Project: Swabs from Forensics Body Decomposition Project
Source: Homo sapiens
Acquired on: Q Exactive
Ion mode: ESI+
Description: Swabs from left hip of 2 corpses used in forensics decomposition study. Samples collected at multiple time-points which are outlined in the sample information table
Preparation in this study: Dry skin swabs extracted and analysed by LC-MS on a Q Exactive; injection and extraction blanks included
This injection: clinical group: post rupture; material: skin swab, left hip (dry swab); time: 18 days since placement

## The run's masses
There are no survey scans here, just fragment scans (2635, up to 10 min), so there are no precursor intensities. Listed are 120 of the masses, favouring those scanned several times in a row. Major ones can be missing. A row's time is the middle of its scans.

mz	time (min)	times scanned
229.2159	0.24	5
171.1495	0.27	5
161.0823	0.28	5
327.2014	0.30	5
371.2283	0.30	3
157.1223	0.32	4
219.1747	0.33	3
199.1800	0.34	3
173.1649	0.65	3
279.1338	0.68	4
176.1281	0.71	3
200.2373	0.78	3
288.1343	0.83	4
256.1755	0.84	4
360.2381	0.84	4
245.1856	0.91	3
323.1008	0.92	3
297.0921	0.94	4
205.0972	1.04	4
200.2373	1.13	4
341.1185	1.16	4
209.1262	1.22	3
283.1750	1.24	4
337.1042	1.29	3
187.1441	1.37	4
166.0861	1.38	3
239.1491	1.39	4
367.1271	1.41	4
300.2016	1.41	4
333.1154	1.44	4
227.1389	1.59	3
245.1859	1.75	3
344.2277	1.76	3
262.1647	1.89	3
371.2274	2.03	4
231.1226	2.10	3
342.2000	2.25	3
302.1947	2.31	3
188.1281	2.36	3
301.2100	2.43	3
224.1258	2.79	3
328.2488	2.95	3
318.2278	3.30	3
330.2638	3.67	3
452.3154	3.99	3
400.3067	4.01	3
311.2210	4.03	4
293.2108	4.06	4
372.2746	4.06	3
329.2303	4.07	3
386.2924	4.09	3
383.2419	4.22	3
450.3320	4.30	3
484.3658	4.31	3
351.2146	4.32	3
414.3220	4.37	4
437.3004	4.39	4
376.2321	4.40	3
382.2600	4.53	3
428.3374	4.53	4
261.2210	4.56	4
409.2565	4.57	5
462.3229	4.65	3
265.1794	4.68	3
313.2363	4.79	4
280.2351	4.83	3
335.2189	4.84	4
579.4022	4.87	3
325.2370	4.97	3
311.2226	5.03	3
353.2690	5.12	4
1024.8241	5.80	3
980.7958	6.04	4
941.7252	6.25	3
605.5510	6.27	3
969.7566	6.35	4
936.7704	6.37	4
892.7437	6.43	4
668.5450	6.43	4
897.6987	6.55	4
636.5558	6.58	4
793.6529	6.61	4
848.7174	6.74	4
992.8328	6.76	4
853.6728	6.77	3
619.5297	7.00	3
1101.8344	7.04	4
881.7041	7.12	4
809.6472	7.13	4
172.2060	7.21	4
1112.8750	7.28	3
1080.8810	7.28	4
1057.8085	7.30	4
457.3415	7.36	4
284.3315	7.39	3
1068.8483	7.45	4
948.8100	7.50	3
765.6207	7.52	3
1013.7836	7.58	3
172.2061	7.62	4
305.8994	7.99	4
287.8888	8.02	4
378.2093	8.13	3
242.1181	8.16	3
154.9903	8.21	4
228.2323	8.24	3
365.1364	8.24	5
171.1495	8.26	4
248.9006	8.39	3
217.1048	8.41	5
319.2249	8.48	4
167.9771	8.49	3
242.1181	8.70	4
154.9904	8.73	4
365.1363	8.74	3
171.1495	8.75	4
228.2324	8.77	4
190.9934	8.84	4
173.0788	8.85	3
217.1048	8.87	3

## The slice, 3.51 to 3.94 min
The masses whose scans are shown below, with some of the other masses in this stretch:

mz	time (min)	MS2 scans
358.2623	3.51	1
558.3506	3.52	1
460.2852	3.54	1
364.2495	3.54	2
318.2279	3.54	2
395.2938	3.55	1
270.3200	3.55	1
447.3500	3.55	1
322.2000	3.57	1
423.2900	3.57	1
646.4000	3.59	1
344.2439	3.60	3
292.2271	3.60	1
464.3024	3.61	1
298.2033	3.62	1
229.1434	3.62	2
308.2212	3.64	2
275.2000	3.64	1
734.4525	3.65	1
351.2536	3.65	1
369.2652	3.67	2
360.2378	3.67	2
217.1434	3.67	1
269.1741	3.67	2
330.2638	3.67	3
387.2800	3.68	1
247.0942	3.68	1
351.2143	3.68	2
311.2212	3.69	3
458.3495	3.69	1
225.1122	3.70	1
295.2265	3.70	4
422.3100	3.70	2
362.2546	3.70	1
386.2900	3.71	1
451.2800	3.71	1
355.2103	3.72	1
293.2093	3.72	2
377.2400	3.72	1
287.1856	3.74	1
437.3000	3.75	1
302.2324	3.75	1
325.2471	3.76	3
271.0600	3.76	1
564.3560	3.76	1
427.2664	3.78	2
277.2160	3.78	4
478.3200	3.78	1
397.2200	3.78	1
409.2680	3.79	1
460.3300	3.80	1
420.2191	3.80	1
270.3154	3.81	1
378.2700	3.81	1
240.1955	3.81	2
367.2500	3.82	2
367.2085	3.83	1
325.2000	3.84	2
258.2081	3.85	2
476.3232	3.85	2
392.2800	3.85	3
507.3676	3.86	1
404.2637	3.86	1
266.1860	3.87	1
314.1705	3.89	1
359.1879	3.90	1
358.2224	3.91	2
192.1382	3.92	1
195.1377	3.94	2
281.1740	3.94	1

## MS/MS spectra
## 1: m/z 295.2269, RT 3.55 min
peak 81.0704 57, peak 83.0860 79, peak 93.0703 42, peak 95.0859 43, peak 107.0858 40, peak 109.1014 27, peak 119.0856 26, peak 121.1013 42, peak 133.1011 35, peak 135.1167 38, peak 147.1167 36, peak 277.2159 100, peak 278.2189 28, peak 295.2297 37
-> Ion formula C18H31O3+; adduct and structure open. (p = 1.00).
Fragment ions:
- 81.0704: C6H9+
- 83.0860: C6H11+
- 93.0703: C7H9+
- 95.0859: C7H11+
- 107.0858: C8H11+
- 109.1014: C8H13+
- 119.0856: C9H11+
- 133.1011: C10H13+
- 135.1167: C10H15+
- 147.1167: C11H15+
- 277.2159: C18H29O2+ (loss of H2O)
- 295.2297: C18H31O3+ precursor

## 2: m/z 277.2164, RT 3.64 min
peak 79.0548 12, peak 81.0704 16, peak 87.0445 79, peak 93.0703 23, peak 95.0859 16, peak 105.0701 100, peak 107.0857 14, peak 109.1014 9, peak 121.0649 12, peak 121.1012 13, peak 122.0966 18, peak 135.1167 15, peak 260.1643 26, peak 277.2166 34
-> Ion formula C18H29O2+; adduct and structure open. (p = 1.00).
Fragment ions:
- 79.0548: C6H7+
- 81.0704: C6H9+
- 87.0445: C4H7O2+
- 93.0703: C7H9+
- 95.0859: C7H11+
- 105.0701: C8H9+
- 107.0857: C8H11+
- 109.1014: C8H13+
- 121.0649: C8H9O+
- 135.1167: C10H15+
- 277.2166: C18H29O2+ precursor

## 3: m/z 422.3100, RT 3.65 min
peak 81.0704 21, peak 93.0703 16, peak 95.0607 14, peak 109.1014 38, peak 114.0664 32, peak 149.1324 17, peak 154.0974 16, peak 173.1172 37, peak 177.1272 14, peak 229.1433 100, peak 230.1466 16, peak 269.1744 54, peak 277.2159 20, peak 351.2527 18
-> Low-mass fragments fit 154.0974 C7H12N3O+, 149.1324 C11H17+, 114.0664 C4H8N3O+, 109.1014 C8H13+, 95.0607 C5H7N2+, 93.0703 C7H9+, 81.0704 C6H9+. Ranked ion formulas (unconfirmed): C21H44NO7+ 0.28. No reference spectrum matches.

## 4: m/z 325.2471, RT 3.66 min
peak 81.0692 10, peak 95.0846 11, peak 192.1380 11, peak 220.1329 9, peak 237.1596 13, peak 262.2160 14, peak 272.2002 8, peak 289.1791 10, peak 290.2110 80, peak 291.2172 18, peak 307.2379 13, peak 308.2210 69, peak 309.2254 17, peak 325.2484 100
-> Ion formula C18H33N2O3+; adduct and structure open. (p = 0.99).
Fragment ions:
- 81.0692: C6H9+
- 192.1380: C12H18NO+
- 237.1596: C13H21N2O2+ (loss of C5H12O)
- 262.2160: C17H28NO+ (loss of CH5NO2)
- 272.2002: C18H26NO+ (loss of 2 H2O + NH3)
- 290.2110: C18H28NO2+ (loss of H2O + NH3)
- 307.2379: C18H31N2O2+ (loss of H2O)
- 325.2484: C18H33N2O3+ precursor

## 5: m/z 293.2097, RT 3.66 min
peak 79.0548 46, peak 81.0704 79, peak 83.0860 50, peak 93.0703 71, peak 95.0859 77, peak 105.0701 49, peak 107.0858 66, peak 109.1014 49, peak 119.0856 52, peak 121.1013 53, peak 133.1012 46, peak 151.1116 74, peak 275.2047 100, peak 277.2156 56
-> Ion formula C18H29O3+; adduct and structure open. (p = 1.00).
Fragment ions:
- 79.0548: C6H7+
- 81.0704: C6H9+
- 83.0860: C6H11+
- 93.0703: C7H9+
- 95.0859: C7H11+
- 105.0701: C8H9+
- 107.0858: C8H11+
- 109.1014: C8H13+
- 119.0856: C9H11+
- 133.1012: C10H13+
- 151.1116: C10H15O+

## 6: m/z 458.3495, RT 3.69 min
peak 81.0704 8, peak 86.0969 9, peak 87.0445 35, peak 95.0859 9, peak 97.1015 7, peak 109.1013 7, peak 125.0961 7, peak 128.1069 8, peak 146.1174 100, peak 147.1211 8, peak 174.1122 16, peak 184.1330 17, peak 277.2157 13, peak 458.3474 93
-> Low-mass fragments fit 125.0961 C8H13O+, 109.1013 C8H13+, 97.1015 C7H13+, 95.0859 C7H11+, 87.0445 C4H7O2+, 86.0969 C5H12N+, 81.0704 C6H9+. No confident formula. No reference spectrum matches.

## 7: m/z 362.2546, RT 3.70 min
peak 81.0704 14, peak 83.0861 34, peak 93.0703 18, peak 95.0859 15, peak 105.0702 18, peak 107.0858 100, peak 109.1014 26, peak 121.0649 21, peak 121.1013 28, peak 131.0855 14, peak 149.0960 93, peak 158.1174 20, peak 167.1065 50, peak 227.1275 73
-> Best ion formula, uncertain: C18H36NO6+. This spectrum alone may not be enough to confirm it. (p = 0.55).
Fragment ions:
- 81.0704: C6H9+
- 83.0861: C6H11+
- 93.0703: C7H9+
- 95.0859: C7H11+
- 105.0702: C8H9+
- 107.0858: C8H11+
- 109.1014: C8H13+
- 121.0649: C8H9O+
- 131.0855: C10H11+
- 149.0960: C10H13O+
- 158.1174: C8H16NO2+
- 167.1065: C10H15O2+

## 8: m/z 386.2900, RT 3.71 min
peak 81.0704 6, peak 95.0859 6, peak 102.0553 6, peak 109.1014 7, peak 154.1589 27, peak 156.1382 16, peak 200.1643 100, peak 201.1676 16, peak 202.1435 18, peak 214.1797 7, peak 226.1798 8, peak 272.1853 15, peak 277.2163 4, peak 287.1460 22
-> Best ion formula, uncertain: C21H40NO5+. (p = 0.86).
Fragment ions:
- 81.0704: C6H9+
- 95.0859: C7H11+
- 102.0553: C4H8NO2+
- 109.1014: C8H13+
- 154.1589: C10H20N+
- 156.1382: C9H18NO+
- 200.1643: C11H22NO2+
- 202.1435: C10H20NO3+
- 214.1797: C12H24NO2+
- 226.1798: C13H24NO2+
- 272.1853: C14H26NO4+
- 277.2163: C18H29O2+

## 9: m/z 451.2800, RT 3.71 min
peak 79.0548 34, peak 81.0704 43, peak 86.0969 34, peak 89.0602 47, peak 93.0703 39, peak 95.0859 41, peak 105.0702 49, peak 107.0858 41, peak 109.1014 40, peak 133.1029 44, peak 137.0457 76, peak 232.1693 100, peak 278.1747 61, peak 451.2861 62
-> Low-mass fragments fit 109.1014 C8H13+, 107.0858 C8H11+, 105.0702 C8H9+, 95.0859 C7H11+, 93.0703 C7H9+, 89.0602 C4H9O2+, 86.0969 C5H12N+, 81.0704 C6H9+, 79.0548 C6H7+. Possible markers: 89.0602 (polyethylene glycol unit), 86.0969 (leucine or isoleucine immonium). No confident formula. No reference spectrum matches.

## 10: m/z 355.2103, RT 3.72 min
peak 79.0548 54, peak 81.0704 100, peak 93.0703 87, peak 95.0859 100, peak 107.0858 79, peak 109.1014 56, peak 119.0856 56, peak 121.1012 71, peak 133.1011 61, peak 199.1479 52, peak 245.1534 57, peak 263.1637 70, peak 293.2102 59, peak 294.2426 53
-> Low-mass fragments fit 133.1011 C10H13+, 119.0856 C9H11+, 109.1014 C8H13+, 107.0858 C8H11+, 95.0859 C7H11+, 93.0703 C7H9+, 81.0704 C6H9+, 79.0548 C6H7+. No confident formula. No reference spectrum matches.

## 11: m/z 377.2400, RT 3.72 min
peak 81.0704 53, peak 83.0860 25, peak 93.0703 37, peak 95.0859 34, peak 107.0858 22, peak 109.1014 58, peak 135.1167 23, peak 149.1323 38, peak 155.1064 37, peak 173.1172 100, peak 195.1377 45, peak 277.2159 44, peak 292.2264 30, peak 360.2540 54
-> Low-mass fragments fit 149.1323 C11H17+, 135.1167 C10H15+, 109.1014 C8H13+, 107.0858 C8H11+, 95.0859 C7H11+, 93.0703 C7H9+, 83.0860 C6H11+, 81.0704 C6H9+. No confident formula. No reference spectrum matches.

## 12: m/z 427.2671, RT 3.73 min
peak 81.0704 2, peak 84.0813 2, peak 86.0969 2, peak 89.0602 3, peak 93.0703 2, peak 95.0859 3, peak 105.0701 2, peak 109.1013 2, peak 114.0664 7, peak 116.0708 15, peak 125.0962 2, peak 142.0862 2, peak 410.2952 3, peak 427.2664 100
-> Low-mass fragments fit 125.0962 C8H13O+, 116.0708 C5H10NO2+, 114.0664 C4H8N3O+, 109.1013 C8H13+, 105.0701 C8H9+, 95.0859 C7H11+, 93.0703 C7H9+, 89.0602 C4H9O2+, 86.0969 C5H12N+, 84.0813 C5H10N+, 81.0704 C6H9+. Possible markers: 89.0602 (polyethylene glycol unit), 86.0969 (leucine or isoleucine immonium). No confident formula. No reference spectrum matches.

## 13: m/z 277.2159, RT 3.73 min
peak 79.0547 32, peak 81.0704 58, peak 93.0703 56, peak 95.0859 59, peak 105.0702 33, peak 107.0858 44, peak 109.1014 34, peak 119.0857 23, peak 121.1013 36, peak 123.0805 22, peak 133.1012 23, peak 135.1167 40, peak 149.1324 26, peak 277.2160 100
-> Ion formula C18H29O2+; adduct and structure open. (p = 1.00).
Fragment ions:
- 79.0547: C6H7+
- 81.0704: C6H9+
- 93.0703: C7H9+
- 95.0859: C7H11+
- 105.0702: C8H9+
- 107.0858: C8H11+
- 109.1014: C8H13+
- 119.0857: C9H11+
- 123.0805: C8H11O+
- 133.1012: C10H13+
- 135.1167: C10H15+
- 149.1324: C11H17+
- 277.2160: C18H29O2+ precursor

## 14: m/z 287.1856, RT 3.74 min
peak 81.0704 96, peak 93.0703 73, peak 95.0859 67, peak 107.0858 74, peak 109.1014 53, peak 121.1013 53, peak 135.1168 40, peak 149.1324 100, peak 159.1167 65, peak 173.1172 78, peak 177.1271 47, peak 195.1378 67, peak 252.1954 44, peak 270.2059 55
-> Low-mass fragments fit 149.1324 C11H17+, 135.1168 C10H15+, 109.1014 C8H13+, 107.0858 C8H11+, 95.0859 C7H11+, 93.0703 C7H9+, 81.0704 C6H9+. No confident formula. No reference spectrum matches.

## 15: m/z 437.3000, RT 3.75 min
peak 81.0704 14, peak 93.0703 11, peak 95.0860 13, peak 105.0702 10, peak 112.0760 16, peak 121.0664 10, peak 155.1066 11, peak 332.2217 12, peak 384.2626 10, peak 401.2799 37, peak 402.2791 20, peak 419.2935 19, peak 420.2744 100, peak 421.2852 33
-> Neutral losses: NH3 to 420.2744, 2 H2O to 401.2799. Low-mass fragments fit 112.0760 C6H10NO+, 105.0702 C8H9+, 95.0860 C7H11+, 93.0703 C7H9+, 81.0704 C6H9+. No confident formula. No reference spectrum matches.

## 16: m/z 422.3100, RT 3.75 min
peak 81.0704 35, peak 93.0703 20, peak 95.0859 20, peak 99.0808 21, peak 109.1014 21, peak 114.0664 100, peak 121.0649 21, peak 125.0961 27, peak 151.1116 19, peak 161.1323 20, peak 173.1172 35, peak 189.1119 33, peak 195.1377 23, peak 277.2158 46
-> Best ion formula, uncertain: C21H44NO7+. This scan alone may not settle the call. (p = 0.88).
Fragment ions:
- 81.0704: C6H9+
- 93.0703: C7H9+
- 95.0859: C7H11+
- 99.0808: C6H11O+
- 109.1014: C8H13+
- 121.0649: C8H9O+
- 125.0961: C8H13O+
- 151.1116: C10H15O+
- 161.1323: C12H17+
- 173.1172: C9H17O3+
- 189.1119: C9H17O4+
- 195.1377: C12H19O2+
- 277.2158: C18H29O2+

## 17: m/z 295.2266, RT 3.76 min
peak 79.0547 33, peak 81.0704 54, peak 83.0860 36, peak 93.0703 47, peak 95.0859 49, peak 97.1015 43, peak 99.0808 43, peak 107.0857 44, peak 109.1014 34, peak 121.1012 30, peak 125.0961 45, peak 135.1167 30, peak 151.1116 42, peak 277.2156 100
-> Tentative: FA 18:3;O (C18H30O3, [M+H]+).
Fragment ions:
- 79.0547: C6H7+
- 81.0704: C6H9+
- 83.0860: C6H11+
- 93.0703: C7H9+
- 95.0859: C7H11+
- 97.1015: C7H13+
- 99.0808: C6H11O+
- 107.0857: C8H11+
- 109.1014: C8H13+
- 125.0961: C8H13O+
- 135.1167: C10H15+
- 151.1116: C10H15O+
- 277.2156: C18H29O2+ (loss of H2O)

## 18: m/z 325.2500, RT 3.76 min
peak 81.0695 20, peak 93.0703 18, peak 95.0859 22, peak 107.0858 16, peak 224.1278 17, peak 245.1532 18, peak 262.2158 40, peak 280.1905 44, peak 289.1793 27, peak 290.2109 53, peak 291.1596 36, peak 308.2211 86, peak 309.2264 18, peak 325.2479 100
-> Ion formula C18H33N2O3+; adduct and structure open. (p = 0.99).
Fragment ions:
- 81.0695: C6H9+
- 93.0703: C7H9+
- 95.0859: C7H11+
- 107.0858: C8H11+
- 224.1278: C12H18NO3+
- 262.2158: C17H28NO+ (loss of CH5NO2)
- 280.1905: C16H26NO3+ (loss of C2H7N)
- 290.2109: C18H28NO2+ (loss of H2O + NH3)
- 308.2211: C18H30NO3+ (loss of NH3)
- 325.2479: C18H33N2O3+ precursor

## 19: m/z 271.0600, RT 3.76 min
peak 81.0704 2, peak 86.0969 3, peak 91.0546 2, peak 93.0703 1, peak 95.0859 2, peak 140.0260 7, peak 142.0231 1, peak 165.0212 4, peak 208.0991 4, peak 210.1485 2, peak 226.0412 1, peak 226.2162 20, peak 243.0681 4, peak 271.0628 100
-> Low-mass fragments fit 93.0703 C7H9+, 91.0546 C7H7+, 86.0969 C5H12N+, 81.0704 C6H9+. No confident formula. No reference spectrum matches.

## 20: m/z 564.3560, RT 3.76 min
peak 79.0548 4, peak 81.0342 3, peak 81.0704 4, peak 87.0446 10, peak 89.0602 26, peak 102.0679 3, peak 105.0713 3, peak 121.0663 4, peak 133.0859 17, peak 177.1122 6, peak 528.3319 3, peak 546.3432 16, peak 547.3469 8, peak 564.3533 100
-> Low-mass fragments fit 133.0859 C6H13O3+, 89.0602 C4H9O2+, 87.0446 C4H7O2+, 81.0704 C6H9+, 81.0342 C5H5O+, 79.0548 C6H7+. Possible markers: 133.0859 (polyethylene glycol unit), 89.0602 (polyethylene glycol unit). No confident formula. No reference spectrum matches.

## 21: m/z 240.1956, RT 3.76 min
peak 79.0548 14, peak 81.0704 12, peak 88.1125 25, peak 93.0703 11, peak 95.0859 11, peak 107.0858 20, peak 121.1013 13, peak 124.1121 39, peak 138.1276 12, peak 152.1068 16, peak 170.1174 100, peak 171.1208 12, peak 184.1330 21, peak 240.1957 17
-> Ion formula C14H26NO2+; adduct and structure open. (p = 0.97).
Chance of each structure for C14H27NO3 [M+H-H2O]+:
- 9-oxo-9-(pentylamino)nonanoic acid, CCCCCNC(=O)CCCCCCCC(=O)O: 0.09
- CCC(C)CNC(=O)CCCCCCCC(=O)O (in silico): 0.05
- not listed: 0.86
Fragment ions:
- 79.0548: C6H7+
- 81.0704: C6H9+
- 88.1125: C5H14N+
- 93.0703: C7H9+
- 95.0859: C7H11+
- 107.0858: C8H11+
- 124.1121: C8H14N+
- 138.1276: C9H16N+
- 152.1068: C9H14NO+ (loss of C5H12O)
- 170.1174: C9H16NO2+ (loss of C5H10)
- 184.1330: C10H18NO2+ (loss of C4H8)
- 240.1957: C14H26NO2+ precursor

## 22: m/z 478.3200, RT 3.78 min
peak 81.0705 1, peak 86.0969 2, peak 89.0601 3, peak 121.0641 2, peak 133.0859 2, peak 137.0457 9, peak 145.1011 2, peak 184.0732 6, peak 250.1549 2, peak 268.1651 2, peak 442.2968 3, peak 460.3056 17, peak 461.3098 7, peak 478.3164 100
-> Low-mass fragments fit 145.1011 C11H13+, 89.0601 C4H9O2+, 86.0969 C5H12N+, 81.0705 C6H9+. Possible markers: 89.0601 (polyethylene glycol unit). No confident formula. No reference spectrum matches.

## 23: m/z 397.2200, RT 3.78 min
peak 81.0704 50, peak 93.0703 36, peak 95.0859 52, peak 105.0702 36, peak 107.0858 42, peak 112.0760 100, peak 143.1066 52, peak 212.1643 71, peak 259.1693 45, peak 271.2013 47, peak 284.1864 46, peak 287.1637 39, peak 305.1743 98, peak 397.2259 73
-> Low-mass fragments fit 112.0760 C6H10NO+, 107.0858 C8H11+, 105.0702 C8H9+, 95.0859 C7H11+, 93.0703 C7H9+, 81.0704 C6H9+. No confident formula. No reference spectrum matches.

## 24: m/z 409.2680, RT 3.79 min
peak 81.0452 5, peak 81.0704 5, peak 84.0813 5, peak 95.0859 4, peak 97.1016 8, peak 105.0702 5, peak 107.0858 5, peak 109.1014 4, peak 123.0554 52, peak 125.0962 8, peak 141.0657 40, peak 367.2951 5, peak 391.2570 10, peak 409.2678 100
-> Ranked ion formulas (unconfirmed): C22H37N2O5+ 0.66. Under C22H37N2O5+: assigned ions: 141.0657 C6H9N2O2+, 125.0962 C8H13O+, 123.0554 C6H7N2O+, 109.1014 C8H13+, 107.0858 C8H11+, 105.0702 C8H9+, 97.1016 C7H13+, 95.0859 C7H11+, 84.0813 C5H10N+, 81.0704 C6H9+, 81.0452 C4H5N2+. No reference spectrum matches.

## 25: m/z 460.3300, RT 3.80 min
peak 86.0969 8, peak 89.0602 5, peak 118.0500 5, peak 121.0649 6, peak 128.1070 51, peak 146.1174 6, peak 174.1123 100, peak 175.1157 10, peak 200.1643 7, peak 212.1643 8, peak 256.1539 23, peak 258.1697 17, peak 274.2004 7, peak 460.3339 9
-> Low-mass fragments fit 128.1070 C7H14NO+, 121.0649 C8H9O+, 118.0500 C4H8NO3+, 89.0602 C4H9O2+, 86.0969 C5H12N+. No confident formula. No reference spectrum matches.

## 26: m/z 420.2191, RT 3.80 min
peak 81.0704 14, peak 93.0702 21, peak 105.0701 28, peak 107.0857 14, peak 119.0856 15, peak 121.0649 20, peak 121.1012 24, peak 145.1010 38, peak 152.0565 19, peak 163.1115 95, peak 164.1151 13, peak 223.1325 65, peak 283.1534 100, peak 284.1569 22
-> Low-mass fragments fit 145.1010 C11H13+, 121.0649 C8H9O+, 119.0856 C9H11+, 107.0857 C8H11+, 105.0701 C8H9+, 93.0702 C7H9+, 81.0704 C6H9+. No confident formula. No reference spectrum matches.

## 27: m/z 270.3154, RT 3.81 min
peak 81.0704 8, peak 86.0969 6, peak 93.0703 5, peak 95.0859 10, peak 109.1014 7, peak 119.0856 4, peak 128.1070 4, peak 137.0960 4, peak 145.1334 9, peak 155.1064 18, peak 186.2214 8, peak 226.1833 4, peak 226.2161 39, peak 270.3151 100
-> Best ion formula, uncertain: C18H40N+.

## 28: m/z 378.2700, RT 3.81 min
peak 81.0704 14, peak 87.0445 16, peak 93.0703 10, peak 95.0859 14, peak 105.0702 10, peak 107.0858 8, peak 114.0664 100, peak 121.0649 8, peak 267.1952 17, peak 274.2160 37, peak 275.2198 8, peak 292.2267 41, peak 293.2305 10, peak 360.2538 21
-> Low-mass fragments fit 121.0649 C8H9O+, 114.0664 C4H8N3O+, 107.0858 C8H11+, 105.0702 C8H9+, 95.0859 C7H11+, 93.0703 C7H9+, 87.0445 C4H7O2+, 81.0704 C6H9+. No confident formula. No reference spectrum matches.

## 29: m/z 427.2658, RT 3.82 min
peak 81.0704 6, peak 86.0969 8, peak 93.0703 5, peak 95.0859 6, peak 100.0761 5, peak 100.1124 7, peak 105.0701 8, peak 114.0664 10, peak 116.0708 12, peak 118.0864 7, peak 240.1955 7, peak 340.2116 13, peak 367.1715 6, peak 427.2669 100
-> Low-mass fragments fit 118.0864 C5H12NO2+, 116.0708 C5H10NO2+, 114.0664 C4H8N3O+, 105.0701 C8H9+, 100.1124 C6H14N+, 100.0761 C5H10NO+, 95.0859 C7H11+, 93.0703 C7H9+, 86.0969 C5H12N+, 81.0704 C6H9+. Possible markers: 86.0969 (leucine or isoleucine immonium). Ranked ion formulas (unconfirmed): C19H35N6O5+ 0.11. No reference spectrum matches.

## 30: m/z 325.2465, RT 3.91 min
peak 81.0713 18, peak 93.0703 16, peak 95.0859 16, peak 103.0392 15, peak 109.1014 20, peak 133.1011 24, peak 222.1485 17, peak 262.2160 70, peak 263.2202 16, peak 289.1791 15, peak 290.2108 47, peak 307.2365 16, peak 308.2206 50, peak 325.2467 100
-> Neutral losses: NH3 to 308.2206, H2O to 307.2365, H2O + NH3 to 290.2108. Low-mass fragments fit 109.1014 C8H13+, 103.0392 C4H7O3+, 95.0859 C7H11+, 93.0703 C7H9+. No confident formula. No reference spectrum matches.

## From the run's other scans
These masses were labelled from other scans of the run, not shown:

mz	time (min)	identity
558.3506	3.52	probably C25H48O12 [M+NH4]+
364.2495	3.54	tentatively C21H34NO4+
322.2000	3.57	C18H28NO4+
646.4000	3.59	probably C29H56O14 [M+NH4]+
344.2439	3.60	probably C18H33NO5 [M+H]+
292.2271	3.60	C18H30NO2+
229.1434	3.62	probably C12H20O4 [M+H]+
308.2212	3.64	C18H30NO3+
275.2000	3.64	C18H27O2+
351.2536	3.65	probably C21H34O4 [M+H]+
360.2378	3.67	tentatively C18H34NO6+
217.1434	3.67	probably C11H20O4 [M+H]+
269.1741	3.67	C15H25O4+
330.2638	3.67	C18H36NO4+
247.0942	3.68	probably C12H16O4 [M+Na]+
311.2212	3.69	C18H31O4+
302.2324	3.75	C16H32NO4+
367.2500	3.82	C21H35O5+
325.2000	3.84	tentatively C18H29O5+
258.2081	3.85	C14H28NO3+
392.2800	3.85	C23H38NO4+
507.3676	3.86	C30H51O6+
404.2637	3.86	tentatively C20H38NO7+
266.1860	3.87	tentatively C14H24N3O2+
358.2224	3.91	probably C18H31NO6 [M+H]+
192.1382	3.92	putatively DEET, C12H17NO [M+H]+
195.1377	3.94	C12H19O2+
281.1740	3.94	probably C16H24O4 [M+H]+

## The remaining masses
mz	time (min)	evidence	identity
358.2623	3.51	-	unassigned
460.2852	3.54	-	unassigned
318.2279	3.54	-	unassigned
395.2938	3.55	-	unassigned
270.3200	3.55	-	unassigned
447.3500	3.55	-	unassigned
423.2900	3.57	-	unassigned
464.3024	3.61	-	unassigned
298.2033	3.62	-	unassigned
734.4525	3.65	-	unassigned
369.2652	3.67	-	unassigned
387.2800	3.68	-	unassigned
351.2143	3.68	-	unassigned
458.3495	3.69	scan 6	unassigned
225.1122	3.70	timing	probably [M+H]+ of the molecule that gives 247.0942 (C12H16O4)
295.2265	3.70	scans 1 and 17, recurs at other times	tentatively FA 18:3;O or an isomer, C18H30O3 [M+H]+ (perhaps background, or a peak's tail)
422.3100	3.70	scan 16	tentatively C21H44NO7+
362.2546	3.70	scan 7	tentatively C18H36NO6+
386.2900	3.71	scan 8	tentatively C21H40NO5+
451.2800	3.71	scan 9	unassigned
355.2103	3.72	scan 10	unassigned
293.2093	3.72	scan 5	C18H29O3+
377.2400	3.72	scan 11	unassigned
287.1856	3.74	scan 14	unassigned
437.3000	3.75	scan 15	unassigned
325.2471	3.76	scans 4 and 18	C18H33N2O3+
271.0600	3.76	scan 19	unassigned
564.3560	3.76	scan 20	unassigned
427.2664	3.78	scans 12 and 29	unassigned
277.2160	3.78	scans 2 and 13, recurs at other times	C18H29O2+ (perhaps background, or a peak's tail)
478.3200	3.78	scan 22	unassigned
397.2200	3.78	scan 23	unassigned
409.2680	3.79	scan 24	unassigned
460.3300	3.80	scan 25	unassigned
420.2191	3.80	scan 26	unassigned
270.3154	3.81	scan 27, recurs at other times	tentatively C18H40N+ (perhaps background, or a peak's tail)
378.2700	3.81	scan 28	unassigned
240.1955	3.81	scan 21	C14H26NO2+
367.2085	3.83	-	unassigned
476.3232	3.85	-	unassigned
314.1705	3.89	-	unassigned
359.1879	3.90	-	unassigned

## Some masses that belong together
- At 3.68 min, 2 masses probably come from one molecule, C12H16O4: 247.0942 [M+Na]+ and 225.1122 [M+H]+.